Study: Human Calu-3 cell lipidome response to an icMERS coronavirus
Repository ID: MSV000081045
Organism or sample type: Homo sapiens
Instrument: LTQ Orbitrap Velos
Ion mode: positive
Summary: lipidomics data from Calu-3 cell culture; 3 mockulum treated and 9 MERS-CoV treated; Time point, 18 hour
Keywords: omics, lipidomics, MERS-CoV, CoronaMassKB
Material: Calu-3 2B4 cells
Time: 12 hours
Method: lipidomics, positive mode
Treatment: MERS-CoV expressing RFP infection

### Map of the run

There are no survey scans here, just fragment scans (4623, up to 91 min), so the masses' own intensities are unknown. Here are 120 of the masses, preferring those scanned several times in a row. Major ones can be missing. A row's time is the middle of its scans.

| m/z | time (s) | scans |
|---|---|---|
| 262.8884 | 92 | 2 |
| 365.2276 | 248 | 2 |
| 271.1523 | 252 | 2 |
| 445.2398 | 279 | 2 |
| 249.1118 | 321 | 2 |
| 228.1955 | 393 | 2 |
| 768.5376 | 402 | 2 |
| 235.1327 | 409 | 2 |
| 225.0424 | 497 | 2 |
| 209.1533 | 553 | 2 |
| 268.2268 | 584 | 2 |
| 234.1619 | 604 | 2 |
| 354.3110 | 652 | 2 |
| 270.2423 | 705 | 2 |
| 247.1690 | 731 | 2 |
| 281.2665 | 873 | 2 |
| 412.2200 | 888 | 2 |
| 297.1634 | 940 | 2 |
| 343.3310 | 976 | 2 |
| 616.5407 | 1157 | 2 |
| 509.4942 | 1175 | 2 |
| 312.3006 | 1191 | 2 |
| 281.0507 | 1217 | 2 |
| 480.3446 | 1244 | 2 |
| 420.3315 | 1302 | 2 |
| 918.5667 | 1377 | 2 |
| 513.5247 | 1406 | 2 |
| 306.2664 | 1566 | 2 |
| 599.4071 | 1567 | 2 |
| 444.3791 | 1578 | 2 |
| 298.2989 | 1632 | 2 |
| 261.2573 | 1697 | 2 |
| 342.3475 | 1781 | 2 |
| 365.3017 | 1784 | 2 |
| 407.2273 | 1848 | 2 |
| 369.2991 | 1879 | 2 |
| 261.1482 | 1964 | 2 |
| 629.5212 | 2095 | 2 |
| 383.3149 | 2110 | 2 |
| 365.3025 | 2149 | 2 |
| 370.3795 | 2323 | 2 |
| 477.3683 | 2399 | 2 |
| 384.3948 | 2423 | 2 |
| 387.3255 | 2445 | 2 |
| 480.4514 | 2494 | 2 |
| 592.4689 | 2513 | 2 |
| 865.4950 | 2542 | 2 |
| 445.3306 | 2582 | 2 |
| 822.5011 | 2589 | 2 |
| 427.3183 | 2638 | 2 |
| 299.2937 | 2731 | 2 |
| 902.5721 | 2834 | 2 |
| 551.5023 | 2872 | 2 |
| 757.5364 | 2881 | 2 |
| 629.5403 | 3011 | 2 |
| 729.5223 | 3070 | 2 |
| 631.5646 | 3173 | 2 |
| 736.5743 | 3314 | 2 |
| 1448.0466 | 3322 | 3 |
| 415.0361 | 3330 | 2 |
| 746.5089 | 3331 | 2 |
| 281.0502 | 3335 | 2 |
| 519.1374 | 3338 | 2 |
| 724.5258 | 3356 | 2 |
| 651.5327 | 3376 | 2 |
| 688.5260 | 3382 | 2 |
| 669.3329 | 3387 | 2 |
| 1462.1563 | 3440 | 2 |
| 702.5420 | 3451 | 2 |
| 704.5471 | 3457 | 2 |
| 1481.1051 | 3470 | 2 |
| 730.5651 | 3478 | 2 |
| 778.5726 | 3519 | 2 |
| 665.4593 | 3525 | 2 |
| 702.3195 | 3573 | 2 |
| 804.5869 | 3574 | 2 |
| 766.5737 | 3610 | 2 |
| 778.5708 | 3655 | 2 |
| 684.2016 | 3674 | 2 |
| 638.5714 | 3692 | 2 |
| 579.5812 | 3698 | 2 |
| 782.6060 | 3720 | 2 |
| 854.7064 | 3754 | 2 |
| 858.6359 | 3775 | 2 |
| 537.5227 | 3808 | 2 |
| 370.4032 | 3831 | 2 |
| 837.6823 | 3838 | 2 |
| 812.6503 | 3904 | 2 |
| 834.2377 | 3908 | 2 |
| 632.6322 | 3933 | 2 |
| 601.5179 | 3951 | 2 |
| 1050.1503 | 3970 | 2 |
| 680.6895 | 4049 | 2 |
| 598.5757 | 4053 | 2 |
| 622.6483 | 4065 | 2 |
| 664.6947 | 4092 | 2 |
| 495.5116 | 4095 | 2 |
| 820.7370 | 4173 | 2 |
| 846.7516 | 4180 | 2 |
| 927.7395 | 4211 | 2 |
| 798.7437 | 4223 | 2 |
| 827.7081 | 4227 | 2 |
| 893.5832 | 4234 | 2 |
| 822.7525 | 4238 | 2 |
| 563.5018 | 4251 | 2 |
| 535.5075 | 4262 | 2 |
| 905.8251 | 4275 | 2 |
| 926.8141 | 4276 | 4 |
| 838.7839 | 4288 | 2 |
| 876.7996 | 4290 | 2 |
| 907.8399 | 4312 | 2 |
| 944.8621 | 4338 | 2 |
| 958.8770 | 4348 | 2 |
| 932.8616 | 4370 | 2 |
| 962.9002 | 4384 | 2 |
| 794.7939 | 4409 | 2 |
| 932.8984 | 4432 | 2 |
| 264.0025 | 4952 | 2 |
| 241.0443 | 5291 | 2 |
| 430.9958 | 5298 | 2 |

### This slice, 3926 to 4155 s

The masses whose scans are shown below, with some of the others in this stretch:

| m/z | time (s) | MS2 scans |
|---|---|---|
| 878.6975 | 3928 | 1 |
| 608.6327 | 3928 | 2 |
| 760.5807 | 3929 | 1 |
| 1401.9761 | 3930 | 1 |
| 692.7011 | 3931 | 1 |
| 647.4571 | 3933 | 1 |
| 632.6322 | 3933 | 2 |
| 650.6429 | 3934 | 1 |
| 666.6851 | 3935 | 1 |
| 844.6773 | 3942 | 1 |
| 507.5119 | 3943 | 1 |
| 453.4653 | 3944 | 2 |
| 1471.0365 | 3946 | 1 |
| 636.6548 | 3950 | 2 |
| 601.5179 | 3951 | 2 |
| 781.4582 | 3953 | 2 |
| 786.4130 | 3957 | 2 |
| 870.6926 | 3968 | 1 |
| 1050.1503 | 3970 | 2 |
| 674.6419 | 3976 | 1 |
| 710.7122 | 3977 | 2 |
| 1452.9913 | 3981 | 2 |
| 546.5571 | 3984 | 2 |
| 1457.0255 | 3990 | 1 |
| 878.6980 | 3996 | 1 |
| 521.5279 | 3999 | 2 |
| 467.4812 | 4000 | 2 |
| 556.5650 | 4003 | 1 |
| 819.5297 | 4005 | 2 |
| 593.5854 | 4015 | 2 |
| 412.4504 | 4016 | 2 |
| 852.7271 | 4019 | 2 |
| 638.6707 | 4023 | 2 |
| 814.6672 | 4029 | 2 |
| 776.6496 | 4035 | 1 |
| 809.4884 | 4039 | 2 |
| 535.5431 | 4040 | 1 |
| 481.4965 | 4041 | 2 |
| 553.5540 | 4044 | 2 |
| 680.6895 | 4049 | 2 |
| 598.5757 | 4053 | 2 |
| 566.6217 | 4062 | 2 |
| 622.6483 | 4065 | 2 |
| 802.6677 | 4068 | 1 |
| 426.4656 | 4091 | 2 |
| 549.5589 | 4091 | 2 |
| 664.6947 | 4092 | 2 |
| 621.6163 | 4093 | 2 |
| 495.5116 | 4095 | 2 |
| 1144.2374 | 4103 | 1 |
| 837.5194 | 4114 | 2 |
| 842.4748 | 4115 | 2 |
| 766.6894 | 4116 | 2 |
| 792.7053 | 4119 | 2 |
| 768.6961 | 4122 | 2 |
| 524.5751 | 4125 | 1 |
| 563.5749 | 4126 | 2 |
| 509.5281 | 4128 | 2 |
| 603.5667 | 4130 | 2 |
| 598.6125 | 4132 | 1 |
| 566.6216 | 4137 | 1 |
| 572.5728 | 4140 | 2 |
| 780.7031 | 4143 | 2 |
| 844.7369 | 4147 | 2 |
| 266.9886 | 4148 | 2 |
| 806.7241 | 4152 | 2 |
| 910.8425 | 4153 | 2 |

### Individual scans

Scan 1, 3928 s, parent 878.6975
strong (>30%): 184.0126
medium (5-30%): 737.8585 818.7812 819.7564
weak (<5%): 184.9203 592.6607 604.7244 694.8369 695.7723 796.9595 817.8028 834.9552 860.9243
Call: Tentative composition C52H97NO7P+. A better scan would help confirm this. (p = 0.70)

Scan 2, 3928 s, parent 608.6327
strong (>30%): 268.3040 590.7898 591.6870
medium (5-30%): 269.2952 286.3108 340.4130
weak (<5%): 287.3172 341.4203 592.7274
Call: Tentative composition C40H82NO2+. Much of the strong signal is not assigned to this ion.

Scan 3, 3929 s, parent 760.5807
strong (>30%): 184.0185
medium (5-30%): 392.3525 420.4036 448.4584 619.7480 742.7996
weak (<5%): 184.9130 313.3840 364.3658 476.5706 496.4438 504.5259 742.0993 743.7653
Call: Tentative composition C42H83NO8P+. A better scan would help confirm this. Much of the strong signal is not assigned to this ion.

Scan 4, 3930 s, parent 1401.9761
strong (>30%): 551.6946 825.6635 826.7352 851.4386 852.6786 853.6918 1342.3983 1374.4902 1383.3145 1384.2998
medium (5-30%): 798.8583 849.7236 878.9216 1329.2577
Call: Tentative composition C77H143O17P2+. Another ion of the same compound would help confirm this. Much of the strong signal is not assigned to this ion.

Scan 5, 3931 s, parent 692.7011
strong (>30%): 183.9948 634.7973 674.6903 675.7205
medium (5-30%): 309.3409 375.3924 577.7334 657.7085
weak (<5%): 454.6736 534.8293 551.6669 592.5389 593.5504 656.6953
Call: Reads as inorganic or metal-containing ion. (p = 0.65)

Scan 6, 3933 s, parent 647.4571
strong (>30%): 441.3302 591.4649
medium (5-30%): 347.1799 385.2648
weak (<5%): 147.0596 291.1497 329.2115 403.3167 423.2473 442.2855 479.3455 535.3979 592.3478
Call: Ion formula C42H64O3P+; adduct and structure open. A better scan would help confirm this.

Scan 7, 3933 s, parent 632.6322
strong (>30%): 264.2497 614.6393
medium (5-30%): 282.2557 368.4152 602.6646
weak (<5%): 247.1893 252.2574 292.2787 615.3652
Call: Ion formula C42H82NO2+; adduct and structure open. A better scan would help confirm this. Much of the strong signal is not assigned to this ion.

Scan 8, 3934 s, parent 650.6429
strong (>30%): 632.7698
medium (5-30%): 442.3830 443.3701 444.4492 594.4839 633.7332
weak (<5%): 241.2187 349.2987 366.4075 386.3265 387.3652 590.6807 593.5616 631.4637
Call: Tentative composition C42H84NO3+. A better scan would help confirm this.

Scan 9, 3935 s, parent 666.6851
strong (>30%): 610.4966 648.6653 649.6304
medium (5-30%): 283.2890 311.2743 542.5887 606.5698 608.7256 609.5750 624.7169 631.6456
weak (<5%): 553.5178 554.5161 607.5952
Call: Reads as inorganic or metal-containing ion. (p = 0.65)

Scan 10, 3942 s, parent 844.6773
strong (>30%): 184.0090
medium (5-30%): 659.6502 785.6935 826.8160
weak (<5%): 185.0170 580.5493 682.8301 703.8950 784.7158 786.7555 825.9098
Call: Tentative composition C48H95NO8P+.

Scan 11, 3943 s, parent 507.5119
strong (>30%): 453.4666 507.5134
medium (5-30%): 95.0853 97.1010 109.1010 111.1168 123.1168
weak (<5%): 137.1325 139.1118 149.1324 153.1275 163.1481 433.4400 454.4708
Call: Assigned ions: 453.4666 C30H61O2+, 109.1010 C8H13+, 97.1010 C7H13+, 95.0853 C7H11+. Tentative composition C34H67O2+. (p = 0.52)

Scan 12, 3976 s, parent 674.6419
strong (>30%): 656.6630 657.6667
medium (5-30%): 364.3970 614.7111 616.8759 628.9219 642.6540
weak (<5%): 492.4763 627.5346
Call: Reads as inorganic or metal-containing ion. (p = 0.65)

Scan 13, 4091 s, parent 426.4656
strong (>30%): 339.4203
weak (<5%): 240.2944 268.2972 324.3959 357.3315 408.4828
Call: Ion formula C28H60NO+; adduct and structure open. A better scan would help confirm this. Much of the strong signal is not assigned to this ion.

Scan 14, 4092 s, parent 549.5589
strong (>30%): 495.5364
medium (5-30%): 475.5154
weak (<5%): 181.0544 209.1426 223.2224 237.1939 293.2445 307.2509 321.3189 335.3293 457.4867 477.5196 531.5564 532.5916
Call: Tentative composition C37H73O2+. A better scan would help confirm this. Much of the strong signal is not assigned to this ion.

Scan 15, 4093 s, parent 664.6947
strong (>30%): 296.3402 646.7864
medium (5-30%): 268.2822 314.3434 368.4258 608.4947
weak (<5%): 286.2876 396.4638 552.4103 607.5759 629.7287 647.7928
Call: Ion formula C44H90NO2+; adduct and structure open. A better scan would help confirm this. Much of the strong signal is not assigned to this ion.

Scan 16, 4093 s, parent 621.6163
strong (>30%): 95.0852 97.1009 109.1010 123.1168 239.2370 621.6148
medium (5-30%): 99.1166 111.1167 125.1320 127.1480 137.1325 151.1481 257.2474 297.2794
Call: Candidate ion formulas, none certain: C41H81O3+, score 0.83. The first would be C41H80O3 as [M+H]+. If C41H81O3+: fragments: 109.1010 C8H13+, 97.1009 C7H13+, 95.0852 C7H11+.

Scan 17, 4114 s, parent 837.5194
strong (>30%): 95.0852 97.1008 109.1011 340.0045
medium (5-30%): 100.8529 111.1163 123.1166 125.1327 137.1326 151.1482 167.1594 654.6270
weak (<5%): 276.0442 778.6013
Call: Low-mass fragments fit 123.1166 C9H15+, 111.1163 C8H15+, 109.1011 C8H13+, 97.1008 C7H13+, 95.0852 C7H11+.

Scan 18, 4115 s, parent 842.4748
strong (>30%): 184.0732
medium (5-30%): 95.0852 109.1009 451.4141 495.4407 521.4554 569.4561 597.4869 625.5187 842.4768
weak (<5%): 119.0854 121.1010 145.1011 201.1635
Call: Low-mass fragments fit 109.1009 C8H13+, 95.0852 C7H11+.

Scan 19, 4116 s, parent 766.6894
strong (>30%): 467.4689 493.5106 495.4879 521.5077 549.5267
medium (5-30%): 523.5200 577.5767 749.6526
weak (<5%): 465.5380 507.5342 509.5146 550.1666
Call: Ion formula C47H92NO6+; adduct and structure open. A better scan would help confirm this.

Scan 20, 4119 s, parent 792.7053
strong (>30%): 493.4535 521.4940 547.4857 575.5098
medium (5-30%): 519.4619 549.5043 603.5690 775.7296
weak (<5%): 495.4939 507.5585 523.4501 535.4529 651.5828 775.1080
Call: Fragments: 603.5690 C40H75O3+, 521.4940 C34H65O3+, 519.4619 C30H63O6+. Tentative composition C49H94NO6+.

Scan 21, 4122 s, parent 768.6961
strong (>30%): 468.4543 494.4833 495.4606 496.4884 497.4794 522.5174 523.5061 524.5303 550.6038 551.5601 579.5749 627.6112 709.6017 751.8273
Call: Tentative composition C47H92NO6+. The selected precursor is its M+2 isotope peak.

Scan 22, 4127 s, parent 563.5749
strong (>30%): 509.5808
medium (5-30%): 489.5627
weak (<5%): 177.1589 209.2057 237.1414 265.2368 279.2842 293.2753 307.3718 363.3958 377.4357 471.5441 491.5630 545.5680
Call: Reads as inorganic or metal-containing ion. (p = 0.80)

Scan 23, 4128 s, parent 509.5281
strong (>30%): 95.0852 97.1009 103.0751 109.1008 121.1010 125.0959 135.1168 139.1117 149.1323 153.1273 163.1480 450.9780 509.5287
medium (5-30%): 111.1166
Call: Assigned product ions: 103.0751 C5H11O2+, 97.1009 C7H13+. [M+H]+ of C34H68O2; a weak lead is Methyl Tritriacontanoate, CCCCCCCCCCCCCCCCCCCCCCCCCCCCCCCCC(=O)OC or something close to it. (p = 0.51). Class: Fatty Acyls.
Candidates for C34H68O2 [M+H]+, with the chance of each: Methyl Tritriacontanoate, CCCCCCCCCCCCCCCCCCCCCCCCCCCCCCCCC(=O)OC 14%; decyl tetracosanoate, CCCCCCCCCCCCCCCCCCCCCCCC(=O)OCCCCCCCCCC 8%; octyl hexacosanoate, CCCCCCCCCCCCCCCCCCCCCCCCCC(=O)OCCCCCCCC 6%; other 72%

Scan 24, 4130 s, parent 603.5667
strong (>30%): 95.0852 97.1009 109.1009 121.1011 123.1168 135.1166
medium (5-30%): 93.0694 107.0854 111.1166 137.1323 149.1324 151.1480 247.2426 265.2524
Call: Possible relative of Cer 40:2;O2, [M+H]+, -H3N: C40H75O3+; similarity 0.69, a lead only. Candidate ion formulas, none certain: C35H75N2O5+, score 0.47. Low-mass fragments fit 135.1166 C10H15+, 121.1011 C9H13+, 109.1009 C8H13+, 97.1009 C7H13+, 95.0852 C7H11+.

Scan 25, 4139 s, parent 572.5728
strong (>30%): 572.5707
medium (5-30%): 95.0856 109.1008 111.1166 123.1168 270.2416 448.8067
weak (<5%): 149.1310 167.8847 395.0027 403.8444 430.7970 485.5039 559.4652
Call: Tentative composition C37H75NNaO+. Another ion of the same compound would help confirm this.

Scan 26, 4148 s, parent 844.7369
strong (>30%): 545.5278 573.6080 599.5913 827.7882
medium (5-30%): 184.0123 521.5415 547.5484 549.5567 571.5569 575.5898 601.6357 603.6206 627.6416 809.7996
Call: Assigned ions: 627.6416 C44H83O+, 545.5278 C37H69O2+. Tentative composition C53H98NO6+.

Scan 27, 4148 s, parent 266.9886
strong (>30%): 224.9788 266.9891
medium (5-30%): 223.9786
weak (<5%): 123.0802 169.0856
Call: Reads as inorganic or metal-containing ion. (p = 0.80)

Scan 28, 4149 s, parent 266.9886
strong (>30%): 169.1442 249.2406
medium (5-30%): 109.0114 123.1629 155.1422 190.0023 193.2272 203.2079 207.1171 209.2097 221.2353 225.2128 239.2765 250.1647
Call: Reads as inorganic or metal-containing ion. A better scan would help confirm this. (p = 0.78)

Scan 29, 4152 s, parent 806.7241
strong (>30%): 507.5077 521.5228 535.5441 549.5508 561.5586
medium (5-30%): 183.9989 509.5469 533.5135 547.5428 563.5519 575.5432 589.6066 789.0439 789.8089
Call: Tentative composition C50H96NO6+. A better scan would help confirm this.

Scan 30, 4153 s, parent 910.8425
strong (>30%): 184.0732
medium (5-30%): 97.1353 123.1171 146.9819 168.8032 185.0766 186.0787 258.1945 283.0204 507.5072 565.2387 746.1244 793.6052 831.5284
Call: Low-mass fragments fit 123.1171 C9H15+.

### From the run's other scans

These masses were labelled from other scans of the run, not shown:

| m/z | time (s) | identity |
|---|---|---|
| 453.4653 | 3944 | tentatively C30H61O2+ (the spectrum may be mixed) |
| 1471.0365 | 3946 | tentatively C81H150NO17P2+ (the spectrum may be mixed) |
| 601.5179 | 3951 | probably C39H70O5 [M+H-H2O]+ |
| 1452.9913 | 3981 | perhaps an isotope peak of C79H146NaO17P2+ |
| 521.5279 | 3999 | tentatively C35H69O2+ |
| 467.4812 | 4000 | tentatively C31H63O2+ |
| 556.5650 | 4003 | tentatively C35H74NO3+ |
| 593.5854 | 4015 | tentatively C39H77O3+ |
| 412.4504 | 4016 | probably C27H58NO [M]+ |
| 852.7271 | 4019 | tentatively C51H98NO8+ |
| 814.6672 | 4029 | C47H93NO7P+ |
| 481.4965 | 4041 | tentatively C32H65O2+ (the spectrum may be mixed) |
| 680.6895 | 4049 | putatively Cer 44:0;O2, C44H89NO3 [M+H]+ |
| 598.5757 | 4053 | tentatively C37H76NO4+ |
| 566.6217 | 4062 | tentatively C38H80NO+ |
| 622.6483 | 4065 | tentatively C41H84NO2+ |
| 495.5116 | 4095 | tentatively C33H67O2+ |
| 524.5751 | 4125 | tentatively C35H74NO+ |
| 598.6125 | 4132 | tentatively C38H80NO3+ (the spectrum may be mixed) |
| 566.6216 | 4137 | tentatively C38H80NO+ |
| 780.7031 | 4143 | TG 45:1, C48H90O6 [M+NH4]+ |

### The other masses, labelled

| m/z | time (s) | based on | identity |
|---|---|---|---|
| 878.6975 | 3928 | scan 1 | tentatively C52H97NO7P+ |
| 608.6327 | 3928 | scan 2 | tentatively C40H82NO2+ (the spectrum may be mixed) |
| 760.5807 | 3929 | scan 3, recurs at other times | tentatively C42H83NO8P+ (the spectrum may be mixed) (perhaps background, or a peak's tail) |
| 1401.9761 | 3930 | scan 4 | tentatively C77H143O17P2+ (the spectrum may be mixed) |
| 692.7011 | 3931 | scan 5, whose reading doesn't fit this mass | no label |
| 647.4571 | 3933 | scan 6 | probably C42H64O3P+ |
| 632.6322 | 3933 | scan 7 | probably C42H82NO2+ (the spectrum may be mixed) |
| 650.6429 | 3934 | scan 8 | tentatively C42H84NO3+ |
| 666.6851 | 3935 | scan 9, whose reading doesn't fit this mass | no label |
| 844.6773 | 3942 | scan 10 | tentatively C48H95NO8P+ |
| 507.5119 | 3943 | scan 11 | tentatively C34H67O2+ |
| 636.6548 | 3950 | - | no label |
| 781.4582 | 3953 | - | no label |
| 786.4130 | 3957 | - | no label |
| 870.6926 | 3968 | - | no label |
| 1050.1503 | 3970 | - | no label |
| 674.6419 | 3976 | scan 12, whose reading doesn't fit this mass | no label |
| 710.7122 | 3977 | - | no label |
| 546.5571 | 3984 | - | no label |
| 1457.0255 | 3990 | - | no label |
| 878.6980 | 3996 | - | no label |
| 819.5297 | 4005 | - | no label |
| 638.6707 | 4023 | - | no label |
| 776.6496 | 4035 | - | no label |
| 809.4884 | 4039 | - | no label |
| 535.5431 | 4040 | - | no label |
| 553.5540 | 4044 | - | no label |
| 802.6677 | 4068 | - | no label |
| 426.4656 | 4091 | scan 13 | probably C28H60NO+ (the spectrum may be mixed) |
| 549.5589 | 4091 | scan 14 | tentatively C37H73O2+ (the spectrum may be mixed) |
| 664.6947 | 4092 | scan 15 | probably C44H90NO2+ (the spectrum may be mixed) |
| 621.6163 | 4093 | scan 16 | no label |
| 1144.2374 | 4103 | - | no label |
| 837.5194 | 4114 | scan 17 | no label |
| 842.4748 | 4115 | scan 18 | no label |
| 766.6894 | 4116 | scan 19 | probably C47H92NO6+ |
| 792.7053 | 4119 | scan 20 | tentatively C49H94NO6+ |
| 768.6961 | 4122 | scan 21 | perhaps an isotope peak of C47H92NO6+ |
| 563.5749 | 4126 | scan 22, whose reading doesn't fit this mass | no label |
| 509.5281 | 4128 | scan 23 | tentatively Methyl Tritriacontanoate or an isomer, C34H68O2 [M+H]+ |
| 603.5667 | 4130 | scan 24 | no label |
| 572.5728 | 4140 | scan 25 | tentatively C37H75NNaO+ |
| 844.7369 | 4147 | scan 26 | tentatively C53H98NO6+ |
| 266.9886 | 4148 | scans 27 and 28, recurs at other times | probably an inorganic or metal-containing ion (perhaps background, or a peak's tail) |
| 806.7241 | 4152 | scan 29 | tentatively C50H96NO6+ |
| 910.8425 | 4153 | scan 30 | no label |